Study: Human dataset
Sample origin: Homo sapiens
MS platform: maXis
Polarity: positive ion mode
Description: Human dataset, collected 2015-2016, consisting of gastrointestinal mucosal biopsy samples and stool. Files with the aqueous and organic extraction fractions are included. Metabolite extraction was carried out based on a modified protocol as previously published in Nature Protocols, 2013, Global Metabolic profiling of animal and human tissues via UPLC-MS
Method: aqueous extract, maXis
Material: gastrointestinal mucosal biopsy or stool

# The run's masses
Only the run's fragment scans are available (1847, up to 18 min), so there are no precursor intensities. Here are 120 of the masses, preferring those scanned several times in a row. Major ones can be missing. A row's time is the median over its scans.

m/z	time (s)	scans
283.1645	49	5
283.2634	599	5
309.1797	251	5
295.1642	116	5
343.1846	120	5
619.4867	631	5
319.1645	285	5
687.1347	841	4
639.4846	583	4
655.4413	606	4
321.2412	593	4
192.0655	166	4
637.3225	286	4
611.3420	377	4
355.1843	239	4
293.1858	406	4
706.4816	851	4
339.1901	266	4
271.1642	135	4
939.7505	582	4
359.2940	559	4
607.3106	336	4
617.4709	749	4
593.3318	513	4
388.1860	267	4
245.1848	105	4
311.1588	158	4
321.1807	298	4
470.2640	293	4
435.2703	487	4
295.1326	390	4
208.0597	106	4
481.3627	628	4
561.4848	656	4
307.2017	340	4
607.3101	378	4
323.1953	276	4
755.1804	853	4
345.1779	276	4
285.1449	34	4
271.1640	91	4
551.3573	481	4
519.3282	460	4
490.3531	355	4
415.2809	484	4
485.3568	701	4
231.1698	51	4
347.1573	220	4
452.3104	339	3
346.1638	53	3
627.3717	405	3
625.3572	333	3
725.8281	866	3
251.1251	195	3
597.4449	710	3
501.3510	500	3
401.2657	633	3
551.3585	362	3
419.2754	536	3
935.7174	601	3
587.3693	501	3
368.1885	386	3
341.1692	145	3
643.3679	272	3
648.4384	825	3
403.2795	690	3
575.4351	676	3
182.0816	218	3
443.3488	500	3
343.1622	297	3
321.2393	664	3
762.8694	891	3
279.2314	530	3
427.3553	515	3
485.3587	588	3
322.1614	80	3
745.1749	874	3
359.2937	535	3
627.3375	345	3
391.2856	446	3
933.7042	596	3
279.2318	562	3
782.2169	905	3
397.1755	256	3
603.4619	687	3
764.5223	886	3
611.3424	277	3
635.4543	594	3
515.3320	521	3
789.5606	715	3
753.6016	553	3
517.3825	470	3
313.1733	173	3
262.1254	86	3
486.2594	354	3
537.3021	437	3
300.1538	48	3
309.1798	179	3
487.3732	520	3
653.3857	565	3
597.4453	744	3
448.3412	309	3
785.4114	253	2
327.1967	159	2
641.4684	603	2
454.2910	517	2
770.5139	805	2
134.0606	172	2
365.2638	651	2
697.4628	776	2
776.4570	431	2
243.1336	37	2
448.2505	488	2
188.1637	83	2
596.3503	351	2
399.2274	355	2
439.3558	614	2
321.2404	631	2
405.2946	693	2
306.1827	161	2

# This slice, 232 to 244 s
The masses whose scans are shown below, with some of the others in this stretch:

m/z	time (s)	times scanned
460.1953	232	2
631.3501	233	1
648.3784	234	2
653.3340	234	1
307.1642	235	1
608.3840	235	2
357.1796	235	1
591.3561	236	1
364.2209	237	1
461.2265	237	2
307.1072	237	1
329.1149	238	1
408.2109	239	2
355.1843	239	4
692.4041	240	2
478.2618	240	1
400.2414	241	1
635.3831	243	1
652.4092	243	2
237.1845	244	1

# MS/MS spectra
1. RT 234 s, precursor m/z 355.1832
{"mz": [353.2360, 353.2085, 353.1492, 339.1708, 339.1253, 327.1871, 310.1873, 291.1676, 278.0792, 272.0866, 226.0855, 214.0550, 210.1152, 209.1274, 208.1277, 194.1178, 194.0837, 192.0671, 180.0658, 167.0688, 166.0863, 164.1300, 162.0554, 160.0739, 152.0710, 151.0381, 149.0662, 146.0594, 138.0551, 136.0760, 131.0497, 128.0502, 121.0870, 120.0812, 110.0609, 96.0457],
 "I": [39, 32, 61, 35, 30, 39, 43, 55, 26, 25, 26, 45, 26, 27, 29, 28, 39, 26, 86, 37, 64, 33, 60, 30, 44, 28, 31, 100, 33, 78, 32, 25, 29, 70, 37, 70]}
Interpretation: Neutral losses: CH2O2 + H2O to 291.1676, C6H10O4 to 209.1274. Small ions: 128.0502 C9H6N+, 120.0812 C8H10N+, 110.0609 C6H8NO+, 96.0457 C5H6NO+. No formula scored well. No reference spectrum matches.

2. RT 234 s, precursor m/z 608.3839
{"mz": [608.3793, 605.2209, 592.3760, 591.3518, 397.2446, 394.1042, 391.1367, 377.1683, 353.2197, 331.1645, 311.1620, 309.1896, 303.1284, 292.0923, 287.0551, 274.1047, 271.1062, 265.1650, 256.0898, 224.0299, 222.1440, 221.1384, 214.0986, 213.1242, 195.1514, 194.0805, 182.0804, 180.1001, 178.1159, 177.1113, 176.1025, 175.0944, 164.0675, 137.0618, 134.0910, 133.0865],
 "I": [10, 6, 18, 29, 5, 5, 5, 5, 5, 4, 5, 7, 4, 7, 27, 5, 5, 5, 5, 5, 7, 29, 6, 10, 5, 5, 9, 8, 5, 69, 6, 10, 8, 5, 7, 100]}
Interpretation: Likely HO-PEG13-OH, OCCOCCOCCOCCOCCOCCOCCOCCOCCOCCOCCOCCOCCO (C26H54O14, [M+NH4]+). Estimated probability 0.76. Likely class: Organooxygen compounds.
Ranked candidates for C26H54O14 [M+NH4]+: 76% HO-PEG13-OH, OCCOCCOCCOCCOCCOCCOCCOCCOCCOCCOCCOCCOCCO; 24% none of these
Fragment ions: m/z 608.3793 C26H58NO14+ (precursor); m/z 377.1683 C13H29O12+; m/z 311.1620 C20H23O3+; m/z 309.1896 C14H29O7+ (piece *CCOCCOCCOCCOCCOCCOCCO); m/z 303.1284 C10H23O10+; m/z 265.1650 C12H25O6+ (piece *CCOCCOCCOCCOCCOCCO); m/z 221.1384 C10H21O5+ (piece *CCOCCOCCOCCOCCO); m/z 194.0805 C10H12NO3+; m/z 182.0804 C9H12NO3+; m/z 177.1113 C8H17O4+ (piece *CCOCCOCCOCCO); m/z 133.0865 C6H13O3+ (piece *CCOCCOCCO)

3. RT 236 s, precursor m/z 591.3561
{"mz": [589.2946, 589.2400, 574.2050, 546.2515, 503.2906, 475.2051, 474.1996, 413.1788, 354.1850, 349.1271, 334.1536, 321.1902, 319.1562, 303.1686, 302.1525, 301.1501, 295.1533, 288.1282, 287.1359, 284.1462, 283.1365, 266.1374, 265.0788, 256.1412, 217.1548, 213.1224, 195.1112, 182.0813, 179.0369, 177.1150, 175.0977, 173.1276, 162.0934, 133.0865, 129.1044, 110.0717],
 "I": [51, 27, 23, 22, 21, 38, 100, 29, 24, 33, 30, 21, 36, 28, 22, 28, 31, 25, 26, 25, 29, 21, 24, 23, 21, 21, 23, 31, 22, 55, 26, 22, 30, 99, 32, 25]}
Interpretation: Comes out with scan 2, and the two masses fit one molecule, C26H54O14, as [M+NH4]+ there and [M+H]+ here. That would make the ion C26H55O14+.

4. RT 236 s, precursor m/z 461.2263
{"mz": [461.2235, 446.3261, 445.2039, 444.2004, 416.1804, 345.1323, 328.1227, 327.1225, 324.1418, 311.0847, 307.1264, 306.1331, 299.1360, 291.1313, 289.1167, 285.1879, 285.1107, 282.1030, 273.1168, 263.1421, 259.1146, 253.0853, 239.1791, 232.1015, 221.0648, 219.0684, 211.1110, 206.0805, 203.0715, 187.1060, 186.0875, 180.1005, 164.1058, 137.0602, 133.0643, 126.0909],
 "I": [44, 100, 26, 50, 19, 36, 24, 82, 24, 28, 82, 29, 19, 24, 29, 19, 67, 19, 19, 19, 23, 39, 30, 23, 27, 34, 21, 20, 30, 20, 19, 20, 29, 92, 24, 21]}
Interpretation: Tentative composition C24H33N2O7+. This scan alone may not settle the call. Estimated probability 0.79.
Fragment ions: m/z 461.2235 C24H33N2O7+ (precursor); m/z 444.2004 C24H30NO7+ loss of NH3; m/z 416.1804 C23H28O7+•; m/z 345.1323 C19H21O6+ loss of C5H12N2O; m/z 328.1227 C21H16N2O2+•; m/z 327.1225 C19H19O5+ loss of C5H14N2O2; m/z 324.1418 C16H22NO6+ loss of C8H11NO; m/z 306.1331 C16H20NO5+ loss of C8H13NO2; m/z 299.1360 C14H21NO6+•; m/z 289.1167 C15H17N2O4+ loss of C9H16O3; m/z 285.1107 C17H17O4+ loss of C7H16N2O3; m/z 282.1030 C21H14O+•; m/z 263.1421 C19H19O+ loss of C5H14N2O6; m/z 253.0853 C16H13O3+; m/z 239.1791 C18H23+; m/z 221.0648 C8H13O7+; m/z 219.0684 C15H9NO+•; m/z 211.1110 C15H15O+; m/z 206.0805 C11H12NO3+; m/z 203.0715 C12H11O3+; m/z 164.1058 C10H14NO+; m/z 137.0602 C8H9O2+; m/z 133.0643 C9H9O+; m/z 126.0909 C7H12NO+

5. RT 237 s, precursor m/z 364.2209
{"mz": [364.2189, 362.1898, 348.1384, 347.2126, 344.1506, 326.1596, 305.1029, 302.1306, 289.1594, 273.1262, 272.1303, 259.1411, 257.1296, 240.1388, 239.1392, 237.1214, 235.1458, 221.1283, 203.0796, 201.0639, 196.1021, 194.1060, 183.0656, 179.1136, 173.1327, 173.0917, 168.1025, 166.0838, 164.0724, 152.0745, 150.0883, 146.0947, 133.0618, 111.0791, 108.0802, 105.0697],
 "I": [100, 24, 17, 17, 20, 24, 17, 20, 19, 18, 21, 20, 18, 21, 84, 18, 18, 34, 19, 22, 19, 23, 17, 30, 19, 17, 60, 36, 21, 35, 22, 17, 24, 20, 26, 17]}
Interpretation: Small ions: 173.1327 C13H17+, 105.0697 C8H9+. No formula scored well. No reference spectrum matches.

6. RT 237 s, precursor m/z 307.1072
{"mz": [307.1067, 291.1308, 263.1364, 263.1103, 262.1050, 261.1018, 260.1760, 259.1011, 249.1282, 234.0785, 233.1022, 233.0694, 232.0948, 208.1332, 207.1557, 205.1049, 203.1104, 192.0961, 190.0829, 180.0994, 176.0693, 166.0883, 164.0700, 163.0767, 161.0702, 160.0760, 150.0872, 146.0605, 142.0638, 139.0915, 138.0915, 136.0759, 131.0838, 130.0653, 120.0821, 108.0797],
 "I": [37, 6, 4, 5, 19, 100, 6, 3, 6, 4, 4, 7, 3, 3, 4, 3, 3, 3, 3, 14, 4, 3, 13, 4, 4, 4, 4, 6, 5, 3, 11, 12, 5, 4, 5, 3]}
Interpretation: Ion C18H15N2O3+, likely [M+H]+ of C18H14N2O3; structure open. Estimated probability 0.81.
Fragment ions: m/z 307.1067 C18H15N2O3+ (precursor); m/z 261.1018 C17H13N2O+ loss of CH2O2; m/z 233.0694 C15H9N2O+ loss of C3H6O2; m/z 164.0700 C9H10NO2+ loss of C9H5NO; m/z 160.0760 C10H10NO+ loss of C8H5NO2; m/z 146.0605 C9H8NO+ loss of C9H7NO2; m/z 136.0759 C8H10NO+ loss of C10H5NO2; m/z 130.0653 C9H8N+ loss of C9H7NO3; m/z 120.0821 C8H10N+ loss of C10H5NO3

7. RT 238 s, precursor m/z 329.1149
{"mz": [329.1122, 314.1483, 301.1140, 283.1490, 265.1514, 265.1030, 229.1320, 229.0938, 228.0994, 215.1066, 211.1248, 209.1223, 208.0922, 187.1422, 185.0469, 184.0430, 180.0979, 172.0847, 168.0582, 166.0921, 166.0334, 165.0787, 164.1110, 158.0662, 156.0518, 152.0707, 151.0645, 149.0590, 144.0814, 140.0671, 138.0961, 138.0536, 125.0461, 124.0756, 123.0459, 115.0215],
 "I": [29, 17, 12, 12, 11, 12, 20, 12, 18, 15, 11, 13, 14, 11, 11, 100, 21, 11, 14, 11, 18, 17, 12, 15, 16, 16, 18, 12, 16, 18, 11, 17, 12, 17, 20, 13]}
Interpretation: Small ions: 144.0814 C10H10N+. No formula scored well. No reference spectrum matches.

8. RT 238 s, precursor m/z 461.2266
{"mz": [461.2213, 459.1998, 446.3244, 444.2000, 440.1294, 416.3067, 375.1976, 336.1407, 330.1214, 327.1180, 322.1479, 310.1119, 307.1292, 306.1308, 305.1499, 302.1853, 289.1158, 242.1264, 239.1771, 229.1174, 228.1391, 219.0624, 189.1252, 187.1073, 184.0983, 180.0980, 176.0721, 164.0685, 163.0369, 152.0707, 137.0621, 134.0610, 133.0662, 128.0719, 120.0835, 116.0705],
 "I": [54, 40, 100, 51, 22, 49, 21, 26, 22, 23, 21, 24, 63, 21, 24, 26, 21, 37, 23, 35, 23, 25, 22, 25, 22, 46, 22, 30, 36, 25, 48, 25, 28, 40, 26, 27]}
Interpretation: Neutral losses: NH3 to 444.2000. Small ions: 128.0719 C6H10NO2+, 116.0705 C5H10NO2+. No formula scored well. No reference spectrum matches.

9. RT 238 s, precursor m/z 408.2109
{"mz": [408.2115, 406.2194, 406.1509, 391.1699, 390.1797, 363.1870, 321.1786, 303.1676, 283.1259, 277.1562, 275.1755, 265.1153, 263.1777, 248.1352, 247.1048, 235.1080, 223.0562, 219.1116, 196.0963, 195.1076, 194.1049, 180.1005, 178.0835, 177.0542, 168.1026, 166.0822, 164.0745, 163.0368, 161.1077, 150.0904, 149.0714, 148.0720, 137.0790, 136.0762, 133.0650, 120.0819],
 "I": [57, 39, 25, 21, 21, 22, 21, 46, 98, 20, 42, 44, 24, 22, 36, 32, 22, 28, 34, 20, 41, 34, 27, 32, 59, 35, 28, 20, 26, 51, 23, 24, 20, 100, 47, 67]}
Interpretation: Tentative composition C20H30N3O6+. This scan alone may not settle the call. Estimated probability 0.76.
Ranked candidates for C20H29N3O6 [M+H]+: 10% Glu-Ile-Phe, CCC(C)C(NC(=O)C(N)CCC(=O)O)C(=O)NC(Cc1ccccc1)C(=O)O; 4% Glu-Leu-Phe, CC(C)CC(NC(=O)C(N)CCC(=O)O)C(=O)NC(Cc1ccccc1)C(=O)O; 86% none of these
Fragment ions: m/z 408.2115 C20H30N3O6+ (precursor); m/z 390.1797 C20H26N2O6+•; m/z 321.1786 C17H25N2O4+ loss of C3H5NO2; m/z 277.1562 C15H21N2O3+ loss of C5H9NO3; m/z 275.1755 C16H23N2O2+ loss of C4H7NO4; m/z 235.1080 C12H15N2O3+ loss of C8H15NO3; m/z 219.1116 C12H15N2O2+ loss of C8H15NO4; m/z 196.0963 C10H14NO3+; m/z 194.1049 C10H14N2O2+•; m/z 177.0542 C10H9O3+; m/z 168.1026 C9H14NO2+; m/z 166.0822 C4H12N3O4+; m/z 163.0368 C7H5N3O2+•; m/z 161.1077 C10H13N2+; m/z 150.0904 C9H12NO+; m/z 149.0714 C8H9N2O+; m/z 148.0720 C4H10N3O3+; m/z 136.0762 C8H10NO+; m/z 133.0650 C9H9O+; m/z 120.0819 C8H10N+

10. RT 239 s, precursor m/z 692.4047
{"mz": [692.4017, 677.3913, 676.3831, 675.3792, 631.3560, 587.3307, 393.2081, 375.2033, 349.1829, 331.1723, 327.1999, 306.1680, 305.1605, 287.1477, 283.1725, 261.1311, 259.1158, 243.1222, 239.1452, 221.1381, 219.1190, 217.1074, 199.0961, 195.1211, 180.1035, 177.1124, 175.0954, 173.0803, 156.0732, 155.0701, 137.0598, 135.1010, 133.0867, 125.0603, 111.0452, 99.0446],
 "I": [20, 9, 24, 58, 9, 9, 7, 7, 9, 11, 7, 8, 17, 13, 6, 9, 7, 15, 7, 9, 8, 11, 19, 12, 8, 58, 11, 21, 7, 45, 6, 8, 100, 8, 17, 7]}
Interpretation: Tentative composition C30H62NO16+. Estimated probability 0.52.
Fragment ions: m/z 692.4017 C30H62NO16+ (precursor); m/z 675.3792 C30H59O16+ loss of NH3; m/z 631.3560 C28H55O15+ loss of C2H7NO; m/z 375.2033 C18H31O8+; m/z 327.1999 C14H31O8+; m/z 305.1605 C14H25O7+; m/z 287.1477 C14H23O6+; m/z 259.1158 C12H19O6+; m/z 243.1222 C12H19O5+; m/z 221.1381 C10H21O5+; m/z 217.1074 C10H17O5+; m/z 199.0961 C10H15O4+; m/z 177.1124 C8H17O4+; m/z 175.0954 C8H15O4+; m/z 173.0803 C8H13O4+; m/z 155.0701 C8H11O3+; m/z 137.0598 C8H9O2+; m/z 135.1010 C6H15O3+; m/z 133.0867 C6H13O3+; m/z 125.0603 C7H9O2+; m/z 111.0452 C6H7O2+; m/z 99.0446 C5H7O2+

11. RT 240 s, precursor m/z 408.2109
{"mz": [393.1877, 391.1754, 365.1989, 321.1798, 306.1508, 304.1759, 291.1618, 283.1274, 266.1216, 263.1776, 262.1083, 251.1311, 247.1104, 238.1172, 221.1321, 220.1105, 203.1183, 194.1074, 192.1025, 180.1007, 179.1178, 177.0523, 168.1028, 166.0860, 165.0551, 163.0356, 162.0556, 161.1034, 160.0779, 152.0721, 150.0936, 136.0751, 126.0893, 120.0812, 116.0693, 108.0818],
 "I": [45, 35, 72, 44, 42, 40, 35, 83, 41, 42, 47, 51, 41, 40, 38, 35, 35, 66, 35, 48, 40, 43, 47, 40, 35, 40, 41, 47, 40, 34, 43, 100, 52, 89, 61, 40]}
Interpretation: Tentative composition C20H30N3O6+. This scan alone may not settle the call. Estimated probability 0.71.
Ranked candidates for C20H29N3O6 [M+H]+: 9% Glu-Ile-Phe, CCC(C)C(NC(=O)C(N)CCC(=O)O)C(=O)NC(Cc1ccccc1)C(=O)O; 3% Glu-Leu-Phe, CC(C)CC(NC(=O)C(N)CCC(=O)O)C(=O)NC(Cc1ccccc1)C(=O)O; 88% none of these
Fragment ions: m/z 393.1877 C19H27N3O6+•; m/z 321.1798 C17H25N2O4+ loss of C3H5NO2; m/z 304.1759 C14H26NO6+ loss of C6H4N2; m/z 283.1274 C13H19N2O5+ loss of C7H11NO; m/z 262.1083 C14H16NO4+ loss of C6H14N2O2; m/z 251.1311 C17H17NO+•; m/z 247.1104 C18H15O+; m/z 238.1172 C11H16N3O3+ loss of C9H14O3; m/z 221.1321 C17H17+; m/z 220.1105 C16H14N+; m/z 203.1183 C12H15N2O+; m/z 192.1025 C11H14NO2+; m/z 180.1007 C10H14NO2+; m/z 179.1178 C10H15N2O+; m/z 177.0523 C8H7N3O2+•; m/z 168.1028 C9H14NO2+; m/z 166.0860 C9H12NO2+; m/z 165.0551 C9H9O3+; m/z 163.0356 C4H7N2O5+; m/z 162.0556 C9H8NO2+; m/z 136.0751 C8H10NO+; m/z 120.0812 C8H10N+; m/z 108.0818 C7H10N+

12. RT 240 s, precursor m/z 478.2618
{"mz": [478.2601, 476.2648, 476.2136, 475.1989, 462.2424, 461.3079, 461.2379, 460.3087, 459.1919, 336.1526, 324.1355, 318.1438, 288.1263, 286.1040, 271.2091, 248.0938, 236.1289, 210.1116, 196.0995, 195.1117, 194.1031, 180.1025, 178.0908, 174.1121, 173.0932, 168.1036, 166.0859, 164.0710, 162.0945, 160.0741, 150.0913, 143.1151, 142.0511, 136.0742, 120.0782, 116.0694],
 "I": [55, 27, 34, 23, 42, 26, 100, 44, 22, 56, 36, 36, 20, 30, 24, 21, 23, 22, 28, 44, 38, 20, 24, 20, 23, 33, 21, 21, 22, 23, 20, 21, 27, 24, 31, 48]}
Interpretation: Neutral losses: NH3 to 461.2379. Small ions: 116.0694 C5H10NO2+. No formula scored well. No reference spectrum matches.

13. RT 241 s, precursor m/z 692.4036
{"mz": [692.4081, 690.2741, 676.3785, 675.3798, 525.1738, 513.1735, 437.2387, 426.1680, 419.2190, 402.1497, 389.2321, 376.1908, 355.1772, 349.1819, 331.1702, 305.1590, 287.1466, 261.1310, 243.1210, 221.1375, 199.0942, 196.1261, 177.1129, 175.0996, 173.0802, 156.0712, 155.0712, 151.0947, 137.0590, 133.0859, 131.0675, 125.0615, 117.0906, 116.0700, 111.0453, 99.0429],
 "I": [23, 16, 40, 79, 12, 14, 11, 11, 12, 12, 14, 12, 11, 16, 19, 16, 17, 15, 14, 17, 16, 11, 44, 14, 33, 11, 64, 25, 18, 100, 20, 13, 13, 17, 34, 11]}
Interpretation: The ion is C30H62NO16+. This scan alone may not settle the call. Estimated probability 0.90.
Fragment ions: m/z 692.4081 C30H62NO16+ (precursor); m/z 676.3785 C29H58NO16+ loss of CH4; m/z 675.3798 C30H59O16+ loss of NH3; m/z 376.1908 C24H26NO3+; m/z 355.1772 C18H27O7+; m/z 349.1819 C23H25O3+; m/z 331.1702 C23H23O2+; m/z 305.1590 C14H25O7+; m/z 243.1210 C12H19O5+; m/z 221.1375 C10H21O5+; m/z 196.1261 C15H16+•; m/z 177.1129 C8H17O4+; m/z 175.0996 C11H13NO+•; m/z 173.0802 C8H13O4+; m/z 155.0712 C8H11O3+; m/z 137.0590 C8H9O2+; m/z 133.0859 C6H13O3+; m/z 117.0906 C6H13O2+; m/z 111.0453 C6H7O2+; m/z 99.0429 C5H7O2+

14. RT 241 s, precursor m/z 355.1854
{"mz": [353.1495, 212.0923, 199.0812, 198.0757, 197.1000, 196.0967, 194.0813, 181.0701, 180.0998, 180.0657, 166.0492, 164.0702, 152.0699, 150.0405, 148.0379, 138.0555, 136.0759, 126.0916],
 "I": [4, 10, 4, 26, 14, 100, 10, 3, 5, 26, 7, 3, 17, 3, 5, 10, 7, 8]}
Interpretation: Ion C17H27N2O6+, likely [M+H]+ of C17H26N2O6; structure open. This scan alone may not settle the call. Estimated probability 0.77.
Fragment ions: m/z 212.0923 C10H14NO4+ loss of C7H13NO2; m/z 198.0757 C9H12NO4+ loss of C8H15NO2; m/z 196.0967 C10H14NO3+ loss of C7H13NO3; m/z 194.0813 C10H12NO3+ loss of C7H15NO3; m/z 180.0657 C9H10NO3+ loss of C8H17NO3; m/z 166.0492 C8H8NO3+ loss of C9H19NO3; m/z 152.0699 C8H10NO2+; m/z 138.0555 C7H8NO2+; m/z 136.0759 C8H10NO+; m/z 126.0916 C7H12NO+

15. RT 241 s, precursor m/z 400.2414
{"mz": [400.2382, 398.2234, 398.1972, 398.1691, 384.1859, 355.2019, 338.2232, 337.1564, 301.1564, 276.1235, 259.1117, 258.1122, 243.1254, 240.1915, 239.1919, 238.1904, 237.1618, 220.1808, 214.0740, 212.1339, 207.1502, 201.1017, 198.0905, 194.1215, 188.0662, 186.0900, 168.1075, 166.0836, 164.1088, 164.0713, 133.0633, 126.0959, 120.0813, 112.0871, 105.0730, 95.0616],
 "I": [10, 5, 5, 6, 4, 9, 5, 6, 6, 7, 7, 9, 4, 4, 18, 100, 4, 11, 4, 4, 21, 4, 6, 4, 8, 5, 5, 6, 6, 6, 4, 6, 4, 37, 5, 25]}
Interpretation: Neutral losses: C6H10O5 to 238.1904, C6H12O6 to 220.1808. Small ions: 95.0616 C5H7N2+. No formula scored well. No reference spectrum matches.

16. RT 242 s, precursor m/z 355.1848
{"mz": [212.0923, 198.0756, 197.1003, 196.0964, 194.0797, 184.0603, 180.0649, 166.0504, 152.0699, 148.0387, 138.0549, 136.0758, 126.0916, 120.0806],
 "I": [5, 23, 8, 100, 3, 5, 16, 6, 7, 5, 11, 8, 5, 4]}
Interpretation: Ion C17H27N2O6+, likely [M+H]+ of C17H26N2O6; structure open. This scan alone may not settle the call. Estimated probability 0.72.
Fragment ions: m/z 212.0923 C10H14NO4+ loss of C7H13NO2; m/z 198.0756 C9H12NO4+ loss of C8H15NO2; m/z 196.0964 C10H14NO3+ loss of C7H13NO3; m/z 184.0603 C8H10NO4+ loss of C9H17NO2; m/z 180.0649 C9H10NO3+ loss of C8H17NO3; m/z 166.0504 C8H8NO3+ loss of C9H19NO3; m/z 152.0699 C8H10NO2+; m/z 148.0387 C8H6NO2+; m/z 138.0549 C7H8NO2+; m/z 136.0758 C8H10NO+; m/z 126.0916 C7H12NO+

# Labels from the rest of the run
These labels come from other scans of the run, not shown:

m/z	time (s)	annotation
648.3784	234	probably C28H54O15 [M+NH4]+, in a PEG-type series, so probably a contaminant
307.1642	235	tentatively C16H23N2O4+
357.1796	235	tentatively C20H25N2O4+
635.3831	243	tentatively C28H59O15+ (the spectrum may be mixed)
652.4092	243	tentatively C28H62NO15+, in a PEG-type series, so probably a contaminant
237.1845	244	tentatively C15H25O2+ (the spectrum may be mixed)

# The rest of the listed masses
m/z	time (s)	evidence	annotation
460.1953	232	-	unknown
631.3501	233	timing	probably [M+H]+ of the molecule that gives 648.3784 (C28H54O15), in a PEG-type series, so probably a contaminant
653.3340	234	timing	probably [M+Na]+ of the molecule that gives 648.3784 (C28H54O15), in a PEG-type series, so probably a contaminant
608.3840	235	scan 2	likely HO-PEG13-OH, C26H54O14 [M+NH4]+, usually a lab contaminant
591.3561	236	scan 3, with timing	probably [M+H]+ of the molecule that gives 608.3840 (likely HO-PEG13-OH), usually a lab contaminant
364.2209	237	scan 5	unknown
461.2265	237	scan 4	tentatively C24H33N2O7+
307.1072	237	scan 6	probably C18H14N2O3 [M+H]+
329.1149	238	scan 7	unknown
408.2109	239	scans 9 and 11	tentatively C20H30N3O6+
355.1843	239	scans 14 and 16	probably C17H26N2O6 [M+H]+
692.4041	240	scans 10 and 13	tentatively C30H62NO16+, in a PEG-type series, so probably a contaminant
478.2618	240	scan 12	unknown
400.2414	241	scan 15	unknown

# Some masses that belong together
- At 234 s, 3 masses probably come from one molecule, C28H54O15, in a PEG-type series, so probably a contaminant: 648.3784 [M+NH4]+, 631.3501 [M+H]+ and 653.3340 [M+Na]+.
- At 235 s, 2 masses probably come from one molecule, likely HO-PEG13-OH (C26H54O14), usually a lab contaminant: 608.3840 [M+NH4]+ and 591.3561 [M+H]+.